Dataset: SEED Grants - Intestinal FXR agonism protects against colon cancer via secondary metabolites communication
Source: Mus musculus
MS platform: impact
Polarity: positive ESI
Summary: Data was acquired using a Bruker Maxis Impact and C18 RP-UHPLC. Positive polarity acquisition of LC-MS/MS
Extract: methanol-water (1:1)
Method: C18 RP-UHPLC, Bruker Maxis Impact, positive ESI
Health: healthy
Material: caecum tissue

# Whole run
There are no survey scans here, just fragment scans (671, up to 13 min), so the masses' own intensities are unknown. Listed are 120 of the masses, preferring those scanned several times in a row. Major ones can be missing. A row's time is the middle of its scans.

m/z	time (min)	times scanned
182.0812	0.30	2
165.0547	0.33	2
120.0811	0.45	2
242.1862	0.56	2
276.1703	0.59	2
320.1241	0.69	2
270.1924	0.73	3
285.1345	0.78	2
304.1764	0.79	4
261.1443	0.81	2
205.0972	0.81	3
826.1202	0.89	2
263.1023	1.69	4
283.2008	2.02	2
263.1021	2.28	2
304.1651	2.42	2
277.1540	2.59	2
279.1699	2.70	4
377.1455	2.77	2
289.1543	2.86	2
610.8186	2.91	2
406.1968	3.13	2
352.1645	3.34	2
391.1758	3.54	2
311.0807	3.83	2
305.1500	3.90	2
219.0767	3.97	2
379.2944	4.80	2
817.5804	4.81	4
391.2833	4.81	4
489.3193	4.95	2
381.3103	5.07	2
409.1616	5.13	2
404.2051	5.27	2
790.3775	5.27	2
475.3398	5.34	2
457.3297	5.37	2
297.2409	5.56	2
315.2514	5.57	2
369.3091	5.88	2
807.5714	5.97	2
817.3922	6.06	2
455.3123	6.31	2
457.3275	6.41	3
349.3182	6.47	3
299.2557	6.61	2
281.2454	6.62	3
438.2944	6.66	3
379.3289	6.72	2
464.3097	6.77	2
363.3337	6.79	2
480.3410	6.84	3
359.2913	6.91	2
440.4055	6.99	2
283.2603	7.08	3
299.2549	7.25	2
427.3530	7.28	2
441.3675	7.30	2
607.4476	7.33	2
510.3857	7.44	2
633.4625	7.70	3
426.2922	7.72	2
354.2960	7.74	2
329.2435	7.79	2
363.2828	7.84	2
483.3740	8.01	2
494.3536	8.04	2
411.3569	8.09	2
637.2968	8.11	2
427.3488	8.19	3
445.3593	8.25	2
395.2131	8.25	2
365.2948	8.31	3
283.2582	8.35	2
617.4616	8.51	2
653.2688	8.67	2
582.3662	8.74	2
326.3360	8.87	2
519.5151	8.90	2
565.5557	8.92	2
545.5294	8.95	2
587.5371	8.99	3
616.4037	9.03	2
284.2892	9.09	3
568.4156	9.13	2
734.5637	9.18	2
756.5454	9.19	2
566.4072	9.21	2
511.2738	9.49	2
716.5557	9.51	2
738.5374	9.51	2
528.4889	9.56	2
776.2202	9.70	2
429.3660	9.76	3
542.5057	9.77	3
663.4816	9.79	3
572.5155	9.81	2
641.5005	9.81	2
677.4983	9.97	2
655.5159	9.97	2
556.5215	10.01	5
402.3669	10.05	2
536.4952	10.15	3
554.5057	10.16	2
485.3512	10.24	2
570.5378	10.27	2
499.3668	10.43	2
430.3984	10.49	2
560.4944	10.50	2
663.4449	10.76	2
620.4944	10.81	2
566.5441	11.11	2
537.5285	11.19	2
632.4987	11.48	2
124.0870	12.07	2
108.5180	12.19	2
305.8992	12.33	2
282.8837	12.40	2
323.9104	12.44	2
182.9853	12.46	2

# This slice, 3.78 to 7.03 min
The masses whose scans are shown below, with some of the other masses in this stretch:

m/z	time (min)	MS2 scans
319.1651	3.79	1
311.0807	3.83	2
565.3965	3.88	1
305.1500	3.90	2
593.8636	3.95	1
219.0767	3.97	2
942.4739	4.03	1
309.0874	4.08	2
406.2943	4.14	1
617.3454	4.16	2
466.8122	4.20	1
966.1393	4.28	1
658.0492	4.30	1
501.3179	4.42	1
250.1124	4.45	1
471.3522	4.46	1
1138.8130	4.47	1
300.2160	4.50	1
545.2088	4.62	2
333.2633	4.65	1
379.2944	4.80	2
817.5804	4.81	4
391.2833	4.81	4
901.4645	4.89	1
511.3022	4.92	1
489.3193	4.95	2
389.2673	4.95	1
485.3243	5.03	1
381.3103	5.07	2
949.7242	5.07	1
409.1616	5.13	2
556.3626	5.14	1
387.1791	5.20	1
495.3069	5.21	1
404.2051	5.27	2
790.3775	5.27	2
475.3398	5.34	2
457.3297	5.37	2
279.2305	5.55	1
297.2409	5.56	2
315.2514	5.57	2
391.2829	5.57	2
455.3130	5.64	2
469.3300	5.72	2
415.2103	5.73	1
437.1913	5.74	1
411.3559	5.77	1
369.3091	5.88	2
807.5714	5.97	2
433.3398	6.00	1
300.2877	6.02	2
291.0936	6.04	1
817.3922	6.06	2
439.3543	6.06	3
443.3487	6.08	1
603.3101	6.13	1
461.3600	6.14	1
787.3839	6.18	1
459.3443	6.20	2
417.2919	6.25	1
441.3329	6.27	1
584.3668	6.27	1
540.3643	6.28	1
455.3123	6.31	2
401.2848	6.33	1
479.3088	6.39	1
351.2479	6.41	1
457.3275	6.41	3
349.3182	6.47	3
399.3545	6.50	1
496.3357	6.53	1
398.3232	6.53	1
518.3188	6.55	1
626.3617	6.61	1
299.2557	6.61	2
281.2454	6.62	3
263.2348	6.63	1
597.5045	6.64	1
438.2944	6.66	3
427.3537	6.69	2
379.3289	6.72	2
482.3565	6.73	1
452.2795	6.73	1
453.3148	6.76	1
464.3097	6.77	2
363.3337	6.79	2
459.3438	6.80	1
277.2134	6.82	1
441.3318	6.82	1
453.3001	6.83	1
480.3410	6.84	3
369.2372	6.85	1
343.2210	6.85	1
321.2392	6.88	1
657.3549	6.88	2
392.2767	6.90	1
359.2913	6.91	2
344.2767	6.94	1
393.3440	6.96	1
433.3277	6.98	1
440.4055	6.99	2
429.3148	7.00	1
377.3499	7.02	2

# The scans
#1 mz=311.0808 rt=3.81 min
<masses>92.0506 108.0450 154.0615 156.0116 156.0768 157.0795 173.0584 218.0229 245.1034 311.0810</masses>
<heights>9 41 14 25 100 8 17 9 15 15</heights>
Likely Sulfadimethoxine, COc1cc(NS(=O)(=O)c2ccc(N)cc2)nc(OC)n1 (C12H14N4O4S, [M+H]+). (p = 0.79). Class: Benzene and substituted derivatives.
Structure candidates for C12H14N4O4S [M+H]+, most likely first:
- Sulfadimethoxine, COc1cc(NS(=O)(=O)c2ccc(N)cc2)nc(OC)n1, p=79%
- sulphamoprine, COc1cc(OC)nc(NS(=O)(=O)c2ccc(N)cc2)n1, p=9%
- Sulfadoxine, COc1ncnc(NS(=O)(=O)c2ccc(N)cc2)c1OC, p=5%
- not listed, p=7%
Peaks:
- 311.0810 = precursor
- 245.1034 = C12H13N4O2+ (H2O2S lost)
- 218.0229 = C6H8N3O4S+ (*S(=O)(=O)Nc1cc(OC)nc(OC)n1)
- 156.0768 = C6H10N3O2+ (*Nc1cc(OC)nc(OC)n1)
- 156.0116 = C6H6NO2S+ (*S(=O)(=O)c1ccc(N)cc1)
- 154.0615 = C6H8N3O2+ (*Nc1cc(OC)nc(OC)n1)
- 108.0450 = C6H6NO+
- 92.0506 = C6H6N+ (*c1ccc(N)cc1)

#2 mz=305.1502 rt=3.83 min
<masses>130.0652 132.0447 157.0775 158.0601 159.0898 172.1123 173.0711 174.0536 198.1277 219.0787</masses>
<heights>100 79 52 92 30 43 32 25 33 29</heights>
Ion C16H21N2O4+, likely [M+H]+ of C16H20N2O4; structure open. (p = 0.88).
Peaks:
- 198.1277 = C14H16N+
- 174.0536 = C10H8NO2+
- 173.0711 = C10H9N2O+
- 172.1123 = C12H14N+
- 159.0898 = C10H11N2+
- 158.0601 = C10H8NO+
- 157.0775 = C10H9N2+
- 132.0447 = C8H6NO+
- 130.0652 = C9H8N+

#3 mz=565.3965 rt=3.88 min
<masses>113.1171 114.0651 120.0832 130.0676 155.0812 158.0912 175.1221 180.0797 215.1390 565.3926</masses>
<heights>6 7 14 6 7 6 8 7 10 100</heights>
Best ion formula, uncertain: C30H53N4O6+. This scan alone may not settle the call.

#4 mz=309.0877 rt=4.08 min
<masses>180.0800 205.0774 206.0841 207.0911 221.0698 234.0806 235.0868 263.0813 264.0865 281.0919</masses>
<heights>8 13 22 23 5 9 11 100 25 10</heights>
Likely Flazin, O=C(O)c1cc2c([nH]c3ccccc32)c(-c2ccc(CO)o2)n1 (C17H12N2O4, [M+H]+). (p = 0.80). Class: Harmala alkaloids.
Structure candidates for C17H12N2O4 [M+H]+, most likely first:
- Flazin, O=C(O)c1cc2c([nH]c3ccccc32)c(-c2ccc(CO)o2)n1, p=80%
- not listed, p=20%
Peaks:
- 281.0919 = C16H13N2O3+ (CO lost)
- 263.0813 = C16H11N2O2+ (CH2O2 lost)
- 235.0868 = C15H11N2O+ (C2H2O3 lost)
- 221.0698 = C14H9N2O+ (C3H4O3 lost)
- 207.0911 = C14H11N2+
- 205.0774 = C14H9N2+
- 180.0800 = C13H10N+

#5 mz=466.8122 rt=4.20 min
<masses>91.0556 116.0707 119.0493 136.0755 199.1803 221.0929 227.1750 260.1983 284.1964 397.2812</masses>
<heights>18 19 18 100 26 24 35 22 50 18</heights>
Low-mass fragments fit 116.0707 C5H10NO2+.

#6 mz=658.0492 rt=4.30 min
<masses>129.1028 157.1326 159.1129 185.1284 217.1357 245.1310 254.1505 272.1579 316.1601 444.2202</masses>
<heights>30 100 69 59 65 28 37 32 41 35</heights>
Unassigned.

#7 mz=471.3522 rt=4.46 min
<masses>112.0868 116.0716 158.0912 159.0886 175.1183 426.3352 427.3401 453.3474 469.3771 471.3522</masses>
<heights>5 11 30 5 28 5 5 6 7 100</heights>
Best ion formula, uncertain: C24H47N4O5+. (p = 0.77). Class: Carboxylic acids and derivatives.
Structure candidates for C24H46N4O5 [M+H]+, most likely first:
- N=C(N)NCCCC(NC(=O)CCCCCCCCCCCCCCCCC(=O)O)C(=O)O (in silico), p=10%
- not listed, p=90%
Peaks:
- 471.3522 = precursor
- 453.3474 = C24H45N4O4+ (H2O lost)
- 426.3352 = C23H44N3O4+ (CH3NO lost)
- 175.1183 = C6H15N4O2+
- 159.0886 = C5H11N4O2+
- 158.0912 = C6H12N3O2+
- 116.0716 = C5H10NO2+
- 112.0868 = C5H10N3+

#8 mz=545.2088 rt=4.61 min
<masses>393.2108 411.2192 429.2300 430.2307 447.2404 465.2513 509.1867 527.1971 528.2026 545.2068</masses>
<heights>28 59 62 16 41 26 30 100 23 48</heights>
Neutral losses: H2O to 527.1971, 2 H2O to 509.1867.

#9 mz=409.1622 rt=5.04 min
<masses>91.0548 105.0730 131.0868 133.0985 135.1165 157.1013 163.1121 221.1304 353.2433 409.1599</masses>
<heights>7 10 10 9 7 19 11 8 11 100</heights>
Best ion formula, uncertain: C22H26NaO6+. This scan alone may not settle the call.

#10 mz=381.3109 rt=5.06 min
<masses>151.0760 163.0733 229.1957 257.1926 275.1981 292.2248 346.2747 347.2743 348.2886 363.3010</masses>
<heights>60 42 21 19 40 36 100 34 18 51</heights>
Best ion formula, uncertain: C22H41N2O3+. (p = 0.55).
Peaks:
- 363.3010 = C22H39N2O2+ (H2O lost)
- 346.2747 = C22H36NO2+ (H2O + NH3 lost)
- 292.2248 = C18H30NO2+ (C4H11NO lost)
- 163.0733 = C10H11O2+
- 151.0760 = C9H11O2+

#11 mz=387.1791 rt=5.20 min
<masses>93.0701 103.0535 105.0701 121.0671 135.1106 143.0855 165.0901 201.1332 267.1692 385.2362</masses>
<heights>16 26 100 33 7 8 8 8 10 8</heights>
Tentatively Cc1ccc(C2OC3COC(c4ccc(C)cc4)OC3C(C(O)CO)O2)cc1 (C22H26O6, [M+H]+). (p = 0.69).
Structure candidates for C22H26O6 [M+H]+, most likely first:
- Cc1ccc(C2OC3COC(c4ccc(C)cc4)OC3C(C(O)CO)O2)cc1, p=69%
- not listed, p=31%
Peaks:
- 165.0901 = C10H13O2+
- 143.0855 = C11H11+
- 105.0701 = C8H9+
- 103.0535 = C8H7+
- 93.0701 = C7H9+

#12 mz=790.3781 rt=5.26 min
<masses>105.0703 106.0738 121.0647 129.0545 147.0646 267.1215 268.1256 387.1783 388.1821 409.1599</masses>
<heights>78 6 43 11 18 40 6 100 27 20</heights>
Appears at about the same time as scan 11, and together they fit one molecule, C22H26O6, as [M+H]+ there and [2M+NH4]+ here. That would make the ion C44H56NO12+.
Peaks:
- 267.1215 = C14H19O5+
- 147.0646 = C6H11O4+
- 129.0545 = C6H9O3+
- 121.0647 = C8H9O+
- 105.0703 = C8H9+

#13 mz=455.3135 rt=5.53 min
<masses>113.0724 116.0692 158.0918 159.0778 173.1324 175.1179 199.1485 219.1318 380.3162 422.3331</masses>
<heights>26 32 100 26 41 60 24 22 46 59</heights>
Best ion formula, uncertain: C29H43O4+. This scan alone may not settle the call. Some main peaks are unassigned, so the spectrum may be mixed.

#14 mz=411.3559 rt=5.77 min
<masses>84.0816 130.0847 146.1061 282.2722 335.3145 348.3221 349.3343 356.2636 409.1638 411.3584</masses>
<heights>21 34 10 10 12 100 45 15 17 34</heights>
Low-mass fragments fit 84.0816 C5H10N+. Candidate ion formulas, none certain: C24H47N2O3+, score 0.41.

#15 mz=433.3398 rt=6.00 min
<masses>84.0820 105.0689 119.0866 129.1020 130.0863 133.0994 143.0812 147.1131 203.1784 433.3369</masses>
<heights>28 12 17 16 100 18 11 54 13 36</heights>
Probably FA 20:4 amide of lysine, C26H44N2O3, as [M+H]+. (p = 0.89).
Peaks:
- 433.3369 = precursor
- 203.1784 = C15H23+
- 147.1131 = C6H15N2O2+
- 143.0812 = C6H11N2O2+
- 133.0994 = C10H13+
- 130.0863 = C6H12NO2+
- 129.1020 = C6H13N2O+
- 119.0866 = C9H11+
- 105.0689 = C8H9+
- 84.0820 = C5H10N+

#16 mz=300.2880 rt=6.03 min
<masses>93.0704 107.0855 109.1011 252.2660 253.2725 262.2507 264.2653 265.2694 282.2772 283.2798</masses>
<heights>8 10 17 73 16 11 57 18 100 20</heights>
Ion formula C18H38NO2+; adduct and structure open. This scan alone may not settle the call. (p = 0.97).
Peaks:
- 282.2772 = C18H36NO+ (H2O lost)
- 264.2653 = C18H34N+ (2 H2O lost)
- 252.2660 = C17H34N+ (CH4O2 lost)
- 109.1011 = C8H13+
- 107.0855 = C8H11+
- 93.0704 = C7H9+

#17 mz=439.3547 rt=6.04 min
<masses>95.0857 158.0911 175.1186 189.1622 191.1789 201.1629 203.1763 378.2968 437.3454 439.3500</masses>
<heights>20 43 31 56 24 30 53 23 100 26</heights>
Ion formula C30H47O2+; adduct and structure open.

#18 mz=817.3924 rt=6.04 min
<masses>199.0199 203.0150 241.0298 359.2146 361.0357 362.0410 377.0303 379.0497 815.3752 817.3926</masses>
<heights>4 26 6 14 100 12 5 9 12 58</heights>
Tentatively Betavulgaroside IV, CC1(C)CCC2(C(=O)O)CCC3(C)C(=CCC4C5(C)CCC(OC6OC(C(=O)O)C(O)C(OC(OCC(=O)O)C(O)C(=O)O)C6O)C(C)(C)C5CCC43C)C2C1 or a related isomer (C41H62O15, [M+Na]+). (p = 0.69).
Peaks:
- 817.3926 = precursor
- 359.2146 = C20H32NaO4+
- 203.0150 = C5H8NaO7+

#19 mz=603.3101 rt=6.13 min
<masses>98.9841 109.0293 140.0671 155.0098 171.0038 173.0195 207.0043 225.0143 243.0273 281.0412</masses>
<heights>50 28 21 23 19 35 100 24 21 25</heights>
Best ion formula, uncertain: C26H52O13P+. (p = 0.54).
Peaks:
- 225.0143 = C6H10O7P+
- 207.0043 = C6H8O6P+
- 173.0195 = C3H10O6P+
- 171.0038 = C3H8O6P+
- 155.0098 = C3H8O5P+
- 109.0293 = C6H5O2+
- 98.9841 = H4O4P+

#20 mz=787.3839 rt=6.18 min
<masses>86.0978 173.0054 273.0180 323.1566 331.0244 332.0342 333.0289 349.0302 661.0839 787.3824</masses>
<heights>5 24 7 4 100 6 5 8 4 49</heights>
Ion C40H60NaO14+, likely [M+Na]+ of C40H60O14; structure open. Another ion of the same compound would help confirm this. (p = 0.78).
Peaks:
- 787.3824 = precursor
- 173.0054 = C4H6NaO6+

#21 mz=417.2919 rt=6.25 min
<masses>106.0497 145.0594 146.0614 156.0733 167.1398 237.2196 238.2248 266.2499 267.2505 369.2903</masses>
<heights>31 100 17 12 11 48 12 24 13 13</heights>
Best ion formula, uncertain: C21H41N2O6+. This scan alone may not settle the call. (p = 0.72).
Peaks:
- 266.2499 = C17H32NO+
- 237.2196 = C16H29O+
- 145.0594 = C5H9N2O3+
- 106.0497 = C3H8NO3+

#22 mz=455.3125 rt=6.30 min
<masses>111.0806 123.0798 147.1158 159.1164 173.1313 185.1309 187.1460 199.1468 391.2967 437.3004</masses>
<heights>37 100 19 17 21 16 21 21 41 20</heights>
Ion C29H43O4+, likely [M+H]+ of C29H42O4; structure open. (p = 0.72).
Peaks:
- 437.3004 = C29H41O3+ (H2O lost)
- 391.2967 = C28H39O+ (CH2O2 + H2O lost)
- 199.1468 = C15H19+
- 187.1460 = C14H19+
- 185.1309 = C14H17+
- 173.1313 = C13H17+
- 159.1164 = C12H15+
- 147.1158 = C11H15+
- 123.0798 = C8H11O+
- 111.0806 = C7H11O+

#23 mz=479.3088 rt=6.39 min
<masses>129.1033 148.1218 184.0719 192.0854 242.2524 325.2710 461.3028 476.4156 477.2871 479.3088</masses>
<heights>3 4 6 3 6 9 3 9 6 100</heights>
Neutral losses: H2O to 461.3028.

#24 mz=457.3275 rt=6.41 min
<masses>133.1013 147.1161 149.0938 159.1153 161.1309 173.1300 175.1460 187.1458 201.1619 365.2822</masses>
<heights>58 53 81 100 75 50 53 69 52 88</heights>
Ion C29H45O4+, likely [M+H]+ of C29H44O4; structure open. (p = 0.73).
Structure candidates for C29H44O4 [M+H]+, most likely first:
- 30-Norhederagenin, C=C1CCC2(C(=O)O)CCC3(C)C(=CCC4C5(C)CCC(O)C(C)(CO)C5CCC43C)C2C1, p=14%
- CC1=C2C3=CCC4C5(C)CC(O)C(O)C(C)C5CCC4(C)C3(C)CCC2(C(=O)O)CCC1C, p=3%
- not listed, p=83%
Peaks:
- 365.2822 = C26H37O+ (C3H8O3 lost)
- 201.1619 = C15H21+
- 187.1458 = C14H19+
- 175.1460 = C13H19+
- 161.1309 = C12H17+
- 159.1153 = C12H15+
- 147.1161 = C11H15+
- 133.1013 = C10H13+

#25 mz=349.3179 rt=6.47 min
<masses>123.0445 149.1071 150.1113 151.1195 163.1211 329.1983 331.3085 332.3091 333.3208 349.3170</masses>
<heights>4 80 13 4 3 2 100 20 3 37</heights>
Ion formula C22H41N2O+; adduct and structure open. This scan alone may not settle the call. (p = 0.90).
Peaks:
- 349.3170 = precursor
- 331.3085 = C22H39N2+ (H2O lost)
- 149.1071 = C9H13N2+

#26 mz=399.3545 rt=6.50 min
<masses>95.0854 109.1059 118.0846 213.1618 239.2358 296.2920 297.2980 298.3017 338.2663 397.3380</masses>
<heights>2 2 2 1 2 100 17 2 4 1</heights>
[M+H]+ of C23H46N2O3; probably pendecamaine, CCCCCCCCCCCCCCCC(=O)NCCC[N+](C)(C)CC(=O)[O-] or a near isomer. (p = 0.80). Class: Carboxylic acids and derivatives.
Peaks:
- 296.2920 = C19H38NO+

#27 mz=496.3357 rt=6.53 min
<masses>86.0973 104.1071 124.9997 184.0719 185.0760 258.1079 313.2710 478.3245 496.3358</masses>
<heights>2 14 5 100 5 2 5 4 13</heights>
LPC 16:0, C24H50NO7P, [M+H]+; lysophosphatidylcholine by its class-specific fragments.
Peaks:
- 496.3358 = precursor
- 478.3245 = C24H49NO6P+ (H2O lost)
- 313.2710 = C19H37O3+
- 184.0719 = C5H15NO4P+
- 124.9997 = C2H6O4P+
- 104.1071 = C5H14NO+

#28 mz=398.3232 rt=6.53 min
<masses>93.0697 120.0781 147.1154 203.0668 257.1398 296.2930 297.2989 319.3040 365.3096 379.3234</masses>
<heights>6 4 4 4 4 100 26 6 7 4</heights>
Ion formula C23H44NO4+; adduct and structure open. This scan alone may not settle the call. (p = 0.93).
Peaks:
- 296.2930 = C19H38NO+
- 147.1154 = C11H15+
- 93.0697 = C7H9+

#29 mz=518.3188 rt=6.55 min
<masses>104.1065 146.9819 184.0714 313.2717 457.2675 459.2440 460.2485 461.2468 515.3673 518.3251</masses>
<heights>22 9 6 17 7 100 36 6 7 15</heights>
Appears at about the same time as scan 27, and together they fit one molecule, C24H50NO7P, as [M+H]+ there and [M+Na]+ here. Tentatively the lipid LPC 16:0 (C24H50NO7P, [M+Na]+). (p = 0.57).
Peaks:
- 518.3251 = precursor
- 459.2440 = C21H41NaO7P+ (C3H9N lost)
- 457.2675 = C22H43NaO6P+ (C2H7NO lost)
- 313.2717 = C19H37O3+
- 146.9819 = C2H5NaO4P+
- 104.1065 = C5H14NO+

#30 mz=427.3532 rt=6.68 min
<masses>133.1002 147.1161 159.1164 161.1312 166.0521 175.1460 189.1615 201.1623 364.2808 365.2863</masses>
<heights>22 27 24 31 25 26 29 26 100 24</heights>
Best ion formula, uncertain: C29H47O2+. This scan alone may not settle the call. (p = 0.76).
Peaks:
- 201.1623 = C15H21+
- 189.1615 = C14H21+
- 175.1460 = C13H19+
- 161.1312 = C12H17+
- 159.1164 = C12H15+
- 147.1161 = C11H15+
- 133.1002 = C10H13+

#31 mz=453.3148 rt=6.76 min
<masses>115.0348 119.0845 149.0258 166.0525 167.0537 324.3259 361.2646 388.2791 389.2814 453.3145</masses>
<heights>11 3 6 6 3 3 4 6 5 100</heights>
Unassigned.

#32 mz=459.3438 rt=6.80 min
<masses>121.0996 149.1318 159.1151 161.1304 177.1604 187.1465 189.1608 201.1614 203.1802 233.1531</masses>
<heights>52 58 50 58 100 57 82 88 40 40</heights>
Ion C29H47O4+, likely [M+H]+ of C29H46O4; structure open. (p = 0.72).
Structure candidates for C29H46O4 [M+H]+, most likely first:
- Platanic acid, CC(=O)C1CCC2(C(=O)O)CCC3(C)C(CCC4C5(C)CCC(O)C(C)(C)C5CCC43C)C12, p=39%
- not listed, p=61%
Peaks:
- 233.1531 = C15H21O2+
- 203.1802 = C15H23+
- 201.1614 = C15H21+
- 187.1465 = C14H19+
- 161.1304 = C12H17+
- 159.1151 = C12H15+
- 149.1318 = C11H17+
- 121.0996 = C9H13+

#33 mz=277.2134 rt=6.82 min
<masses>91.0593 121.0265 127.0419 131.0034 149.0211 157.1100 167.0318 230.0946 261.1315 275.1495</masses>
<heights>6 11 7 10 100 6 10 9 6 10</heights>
Best ion formula, uncertain: C18H29O2+. This scan alone may not settle the call. Some main peaks are unassigned, so the spectrum may be mixed.

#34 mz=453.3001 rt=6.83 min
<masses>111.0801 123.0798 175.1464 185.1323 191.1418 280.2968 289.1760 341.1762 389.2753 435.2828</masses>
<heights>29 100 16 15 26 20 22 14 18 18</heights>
Ion C29H41O4+, likely [M+H]+ of C29H40O4; structure open. This scan alone may not settle the call. (p = 0.77).
Peaks:
- 341.1762 = C21H25O4+
- 191.1418 = C13H19O+
- 185.1323 = C14H17+
- 175.1464 = C13H19+
- 123.0798 = C8H11O+
- 111.0801 = C7H11O+

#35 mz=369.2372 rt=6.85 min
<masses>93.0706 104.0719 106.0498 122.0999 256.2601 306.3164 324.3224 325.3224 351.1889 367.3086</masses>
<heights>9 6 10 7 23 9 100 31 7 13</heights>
Best ion formula, uncertain: C17H38O6P+. May be an in-source fragment. Some main peaks are unassigned, so the spectrum may be mixed.

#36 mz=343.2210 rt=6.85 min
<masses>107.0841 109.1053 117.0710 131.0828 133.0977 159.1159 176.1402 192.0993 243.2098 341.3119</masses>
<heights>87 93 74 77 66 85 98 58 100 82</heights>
Best ion formula, uncertain: C20H32NaO3+. This scan alone may not settle the call.

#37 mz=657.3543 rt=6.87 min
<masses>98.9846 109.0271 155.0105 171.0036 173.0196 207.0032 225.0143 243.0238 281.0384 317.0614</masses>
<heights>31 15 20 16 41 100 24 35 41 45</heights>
Candidate ion formulas, none certain: C37H54O8P+, score 0.26.

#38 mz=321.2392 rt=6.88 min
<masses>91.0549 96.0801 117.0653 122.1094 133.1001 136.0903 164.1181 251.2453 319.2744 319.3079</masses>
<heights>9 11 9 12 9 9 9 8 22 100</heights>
No confident match or formula.

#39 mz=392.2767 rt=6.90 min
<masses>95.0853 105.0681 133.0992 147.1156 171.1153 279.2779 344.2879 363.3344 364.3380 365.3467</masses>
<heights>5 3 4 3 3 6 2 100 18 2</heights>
Best ion formula, uncertain: C23H38NO4+. This scan alone may not settle the call. Some main peaks are unassigned, so the spectrum may be mixed.

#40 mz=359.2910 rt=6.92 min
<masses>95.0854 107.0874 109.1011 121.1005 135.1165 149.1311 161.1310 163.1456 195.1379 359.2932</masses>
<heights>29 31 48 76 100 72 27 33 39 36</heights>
Ion formula C24H39O2+; adduct and structure open. This scan alone may not settle the call. (p = 0.97).
Peaks:
- 359.2932 = precursor
- 195.1379 = C12H19O2+
- 161.1310 = C12H17+
- 149.1311 = C11H17+
- 135.1165 = C10H15+
- 121.1005 = C9H13+
- 109.1011 = C8H13+
- 95.0854 = C7H11+

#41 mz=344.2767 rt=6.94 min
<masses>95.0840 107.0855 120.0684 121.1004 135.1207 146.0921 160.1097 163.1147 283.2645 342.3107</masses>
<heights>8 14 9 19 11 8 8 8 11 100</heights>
Ion formula C19H38NO4+; adduct and structure open. This scan alone may not settle the call. Some main peaks are unassigned, so the spectrum may be mixed.

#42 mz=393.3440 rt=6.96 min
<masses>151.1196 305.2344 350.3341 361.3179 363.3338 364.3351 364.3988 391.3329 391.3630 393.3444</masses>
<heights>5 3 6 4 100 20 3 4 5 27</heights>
Neutral losses: CH2O to 363.3338. Candidate ion formulas, none certain: C24H45N2O2+, score 0.14.

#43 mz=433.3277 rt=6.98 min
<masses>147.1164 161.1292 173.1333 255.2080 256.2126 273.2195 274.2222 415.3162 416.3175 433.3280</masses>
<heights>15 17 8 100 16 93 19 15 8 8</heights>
Ion formula C27H45O4+; adduct and structure open. This scan alone may not settle the call. (p = 0.94).
Structure candidates for C27H44O4 [M+H]+, most likely first:
- CC1COC(C2(O)OC3CC4C5CCC6CC(O)CCC6(C)C5CCC4(C)C3C2C)C1, p=17%
- Barbourgenin, CC1C2C(CC3C4CCC5CC(O)CCC5(C)C4CCC32C)OC12CCC(CO)CO2, p=7%
- CC1COC2(OC3CC4C5CCC6CC(O)CCC6(C)C5CCC4(C)C3C2C)C(O)C1, p=6%
- CC1COC2(OC3CC4C5CCC6CC(O)CCC6(C)C5CCC4(C)C3C2C)C1CO, p=4%
- not listed, p=66%
Peaks:
- 433.3280 = precursor
- 415.3162 = C27H43O3+ (H2O lost)
- 273.2195 = C19H29O+
- 255.2080 = C19H27+
- 173.1333 = C13H17+
- 147.1164 = C11H15+

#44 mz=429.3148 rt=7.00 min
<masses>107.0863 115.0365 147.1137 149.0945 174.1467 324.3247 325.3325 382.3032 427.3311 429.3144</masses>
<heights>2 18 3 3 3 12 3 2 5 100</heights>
Low-mass fragments fit 107.0863 C8H11+.

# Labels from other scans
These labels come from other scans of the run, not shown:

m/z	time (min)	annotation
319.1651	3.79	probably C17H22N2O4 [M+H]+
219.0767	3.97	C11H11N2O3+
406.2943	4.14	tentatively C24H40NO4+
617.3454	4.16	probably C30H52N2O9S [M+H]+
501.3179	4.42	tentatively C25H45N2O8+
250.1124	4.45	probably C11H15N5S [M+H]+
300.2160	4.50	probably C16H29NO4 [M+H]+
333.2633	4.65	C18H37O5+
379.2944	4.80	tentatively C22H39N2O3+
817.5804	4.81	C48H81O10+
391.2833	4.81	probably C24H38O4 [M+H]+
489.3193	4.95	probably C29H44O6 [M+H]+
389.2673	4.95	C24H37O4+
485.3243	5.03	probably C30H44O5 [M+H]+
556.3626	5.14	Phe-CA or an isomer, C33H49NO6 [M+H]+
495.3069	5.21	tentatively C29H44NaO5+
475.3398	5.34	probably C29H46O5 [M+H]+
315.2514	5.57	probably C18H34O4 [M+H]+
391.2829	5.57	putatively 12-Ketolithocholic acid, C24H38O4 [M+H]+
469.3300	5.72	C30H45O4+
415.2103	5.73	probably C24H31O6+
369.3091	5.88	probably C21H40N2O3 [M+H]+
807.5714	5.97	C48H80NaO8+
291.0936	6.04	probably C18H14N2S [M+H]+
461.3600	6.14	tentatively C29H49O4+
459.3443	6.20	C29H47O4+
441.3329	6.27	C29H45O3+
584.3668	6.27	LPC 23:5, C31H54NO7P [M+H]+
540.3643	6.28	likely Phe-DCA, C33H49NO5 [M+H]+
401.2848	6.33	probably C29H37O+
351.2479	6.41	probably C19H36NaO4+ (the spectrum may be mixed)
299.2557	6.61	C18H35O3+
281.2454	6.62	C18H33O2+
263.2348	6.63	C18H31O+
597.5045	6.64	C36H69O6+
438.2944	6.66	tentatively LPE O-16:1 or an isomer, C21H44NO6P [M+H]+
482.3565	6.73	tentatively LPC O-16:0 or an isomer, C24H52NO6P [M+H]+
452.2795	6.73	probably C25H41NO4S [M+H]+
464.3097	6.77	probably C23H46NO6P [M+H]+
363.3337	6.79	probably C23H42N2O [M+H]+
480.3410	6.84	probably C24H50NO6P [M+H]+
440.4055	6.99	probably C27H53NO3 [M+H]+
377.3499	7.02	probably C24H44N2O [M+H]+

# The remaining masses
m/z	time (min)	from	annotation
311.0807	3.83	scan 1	likely Sulfadimethoxine, C12H14N4O4S [M+H]+, often an added standard
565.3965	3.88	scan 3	tentatively C30H53N4O6+
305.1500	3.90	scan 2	probably C16H20N2O4 [M+H]+
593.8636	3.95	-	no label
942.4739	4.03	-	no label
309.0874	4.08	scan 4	likely Flazin, C17H12N2O4 [M+H]+
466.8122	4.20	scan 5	no label
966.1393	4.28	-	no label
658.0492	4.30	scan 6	no label
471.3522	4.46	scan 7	tentatively C24H47N4O5+
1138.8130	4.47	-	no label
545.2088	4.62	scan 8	no label
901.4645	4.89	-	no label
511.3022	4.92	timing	probably [M+Na]+ of the molecule that gives 489.3193 (C29H44O6)
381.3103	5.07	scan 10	tentatively C22H41N2O3+
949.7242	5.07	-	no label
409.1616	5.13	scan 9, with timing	probably [M+Na]+ of the molecule that gives 387.1791 (C22H26O6)
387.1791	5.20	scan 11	tentatively Cc1ccc(C2OC3COC(c4ccc(C)cc4)OC3C(C(O)CO)O2)cc1, C22H26O6 [M+H]+
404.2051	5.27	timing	probably [M+NH4]+ of the molecule that gives 387.1791 (C22H26O6)
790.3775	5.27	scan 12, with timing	probably [2M+NH4]+ of the molecule that gives 387.1791 (C22H26O6)
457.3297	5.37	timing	probably [M+H-H2O]+ of the molecule that gives 475.3398 (C29H46O5)
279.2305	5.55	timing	probably [M+H-2H2O]+ of the molecule that gives 315.2514 (C18H34O4)
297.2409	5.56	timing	probably [M+H-H2O]+ of the molecule that gives 315.2514 (C18H34O4)
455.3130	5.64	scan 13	tentatively C29H43O4+ (the spectrum may be mixed)
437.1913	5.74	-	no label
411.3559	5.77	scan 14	no label
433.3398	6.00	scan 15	likely FA 20:4 amide of lysine, C26H44N2O3 [M+H]+
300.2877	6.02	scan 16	probably C18H38NO2+
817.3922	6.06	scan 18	tentatively Betavulgaroside IV or an isomer, C41H62O15 [M+Na]+
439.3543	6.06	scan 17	probably C30H47O2+
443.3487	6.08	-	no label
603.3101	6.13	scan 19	tentatively C26H52O13P+
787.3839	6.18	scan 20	probably C40H60O14 [M+Na]+
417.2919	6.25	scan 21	tentatively C21H41N2O6+
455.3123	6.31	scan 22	probably C29H42O4 [M+H]+
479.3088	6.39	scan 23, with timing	probably [M+Na]+ of the molecule that gives 457.3275 (C29H44O4)
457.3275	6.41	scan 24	probably C29H44O4 [M+H]+
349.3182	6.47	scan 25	probably C22H41N2O+
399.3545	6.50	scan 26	likely pendecamaine or an isomer, C23H46N2O3 [M+H]+, usually a lab contaminant
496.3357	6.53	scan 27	LPC 16:0, C24H50NO7P [M+H]+
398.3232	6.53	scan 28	probably C23H44NO4+
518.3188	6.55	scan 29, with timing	probably [M+Na]+ of the molecule that gives 496.3357 (LPC 16:0)
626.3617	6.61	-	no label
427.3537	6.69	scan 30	tentatively C29H47O2+
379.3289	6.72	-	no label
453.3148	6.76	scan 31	no label
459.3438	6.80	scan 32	probably C29H46O4 [M+H]+
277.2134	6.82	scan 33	tentatively C18H29O2+ (the spectrum may be mixed)
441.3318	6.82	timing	probably [M+H-H2O]+ of the molecule that gives 459.3438 (C29H46O4)
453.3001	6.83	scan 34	probably C29H40O4 [M+H]+
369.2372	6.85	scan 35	tentatively C17H38O6P+ (the spectrum may be mixed)
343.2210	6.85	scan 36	tentatively C20H32NaO3+
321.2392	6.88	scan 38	no label
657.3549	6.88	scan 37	no label
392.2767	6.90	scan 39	tentatively C23H38NO4+ (the spectrum may be mixed)
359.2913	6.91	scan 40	probably C24H39O2+
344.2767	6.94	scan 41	probably C19H38NO4+ (the spectrum may be mixed)
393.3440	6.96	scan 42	no label
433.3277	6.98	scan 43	probably C27H45O4+
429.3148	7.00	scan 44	no label

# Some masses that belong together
- At 4.95 min, 2 masses probably come from one molecule, C29H44O6: 489.3193 [M+H]+ and 511.3022 [M+Na]+.
- At 5.20 min, 4 masses probably come from one molecule, tentatively Cc1ccc(C2OC3COC(c4ccc(C)cc4)OC3C(C(O)CO)O2)cc1 (C22H26O6): 387.1791 [M+H]+, 409.1616 [M+Na]+, 404.2051 [M+NH4]+ and 790.3775 [2M+NH4]+.
- At 5.34 min, 2 masses probably come from one molecule, C29H46O5: 475.3398 [M+H]+ and 457.3297 [M+H-H2O]+.
- At 5.57 min, 3 masses probably come from one molecule, C18H34O4: 315.2514 [M+H]+, 297.2409 [M+H-H2O]+ and 279.2305 [M+H-2H2O]+.
- At 6.41 min, 2 masses probably come from one molecule, C29H44O4: 457.3275 [M+H]+ and 479.3088 [M+Na]+.
- At 6.53 min, 2 masses probably come from one molecule, LPC 16:0 (C24H50NO7P): 496.3357 [M+H]+ and 518.3188 [M+Na]+.
- At 6.80 min, 2 masses probably come from one molecule, C29H46O4: 459.3438 [M+H]+ and 441.3318 [M+H-H2O]+.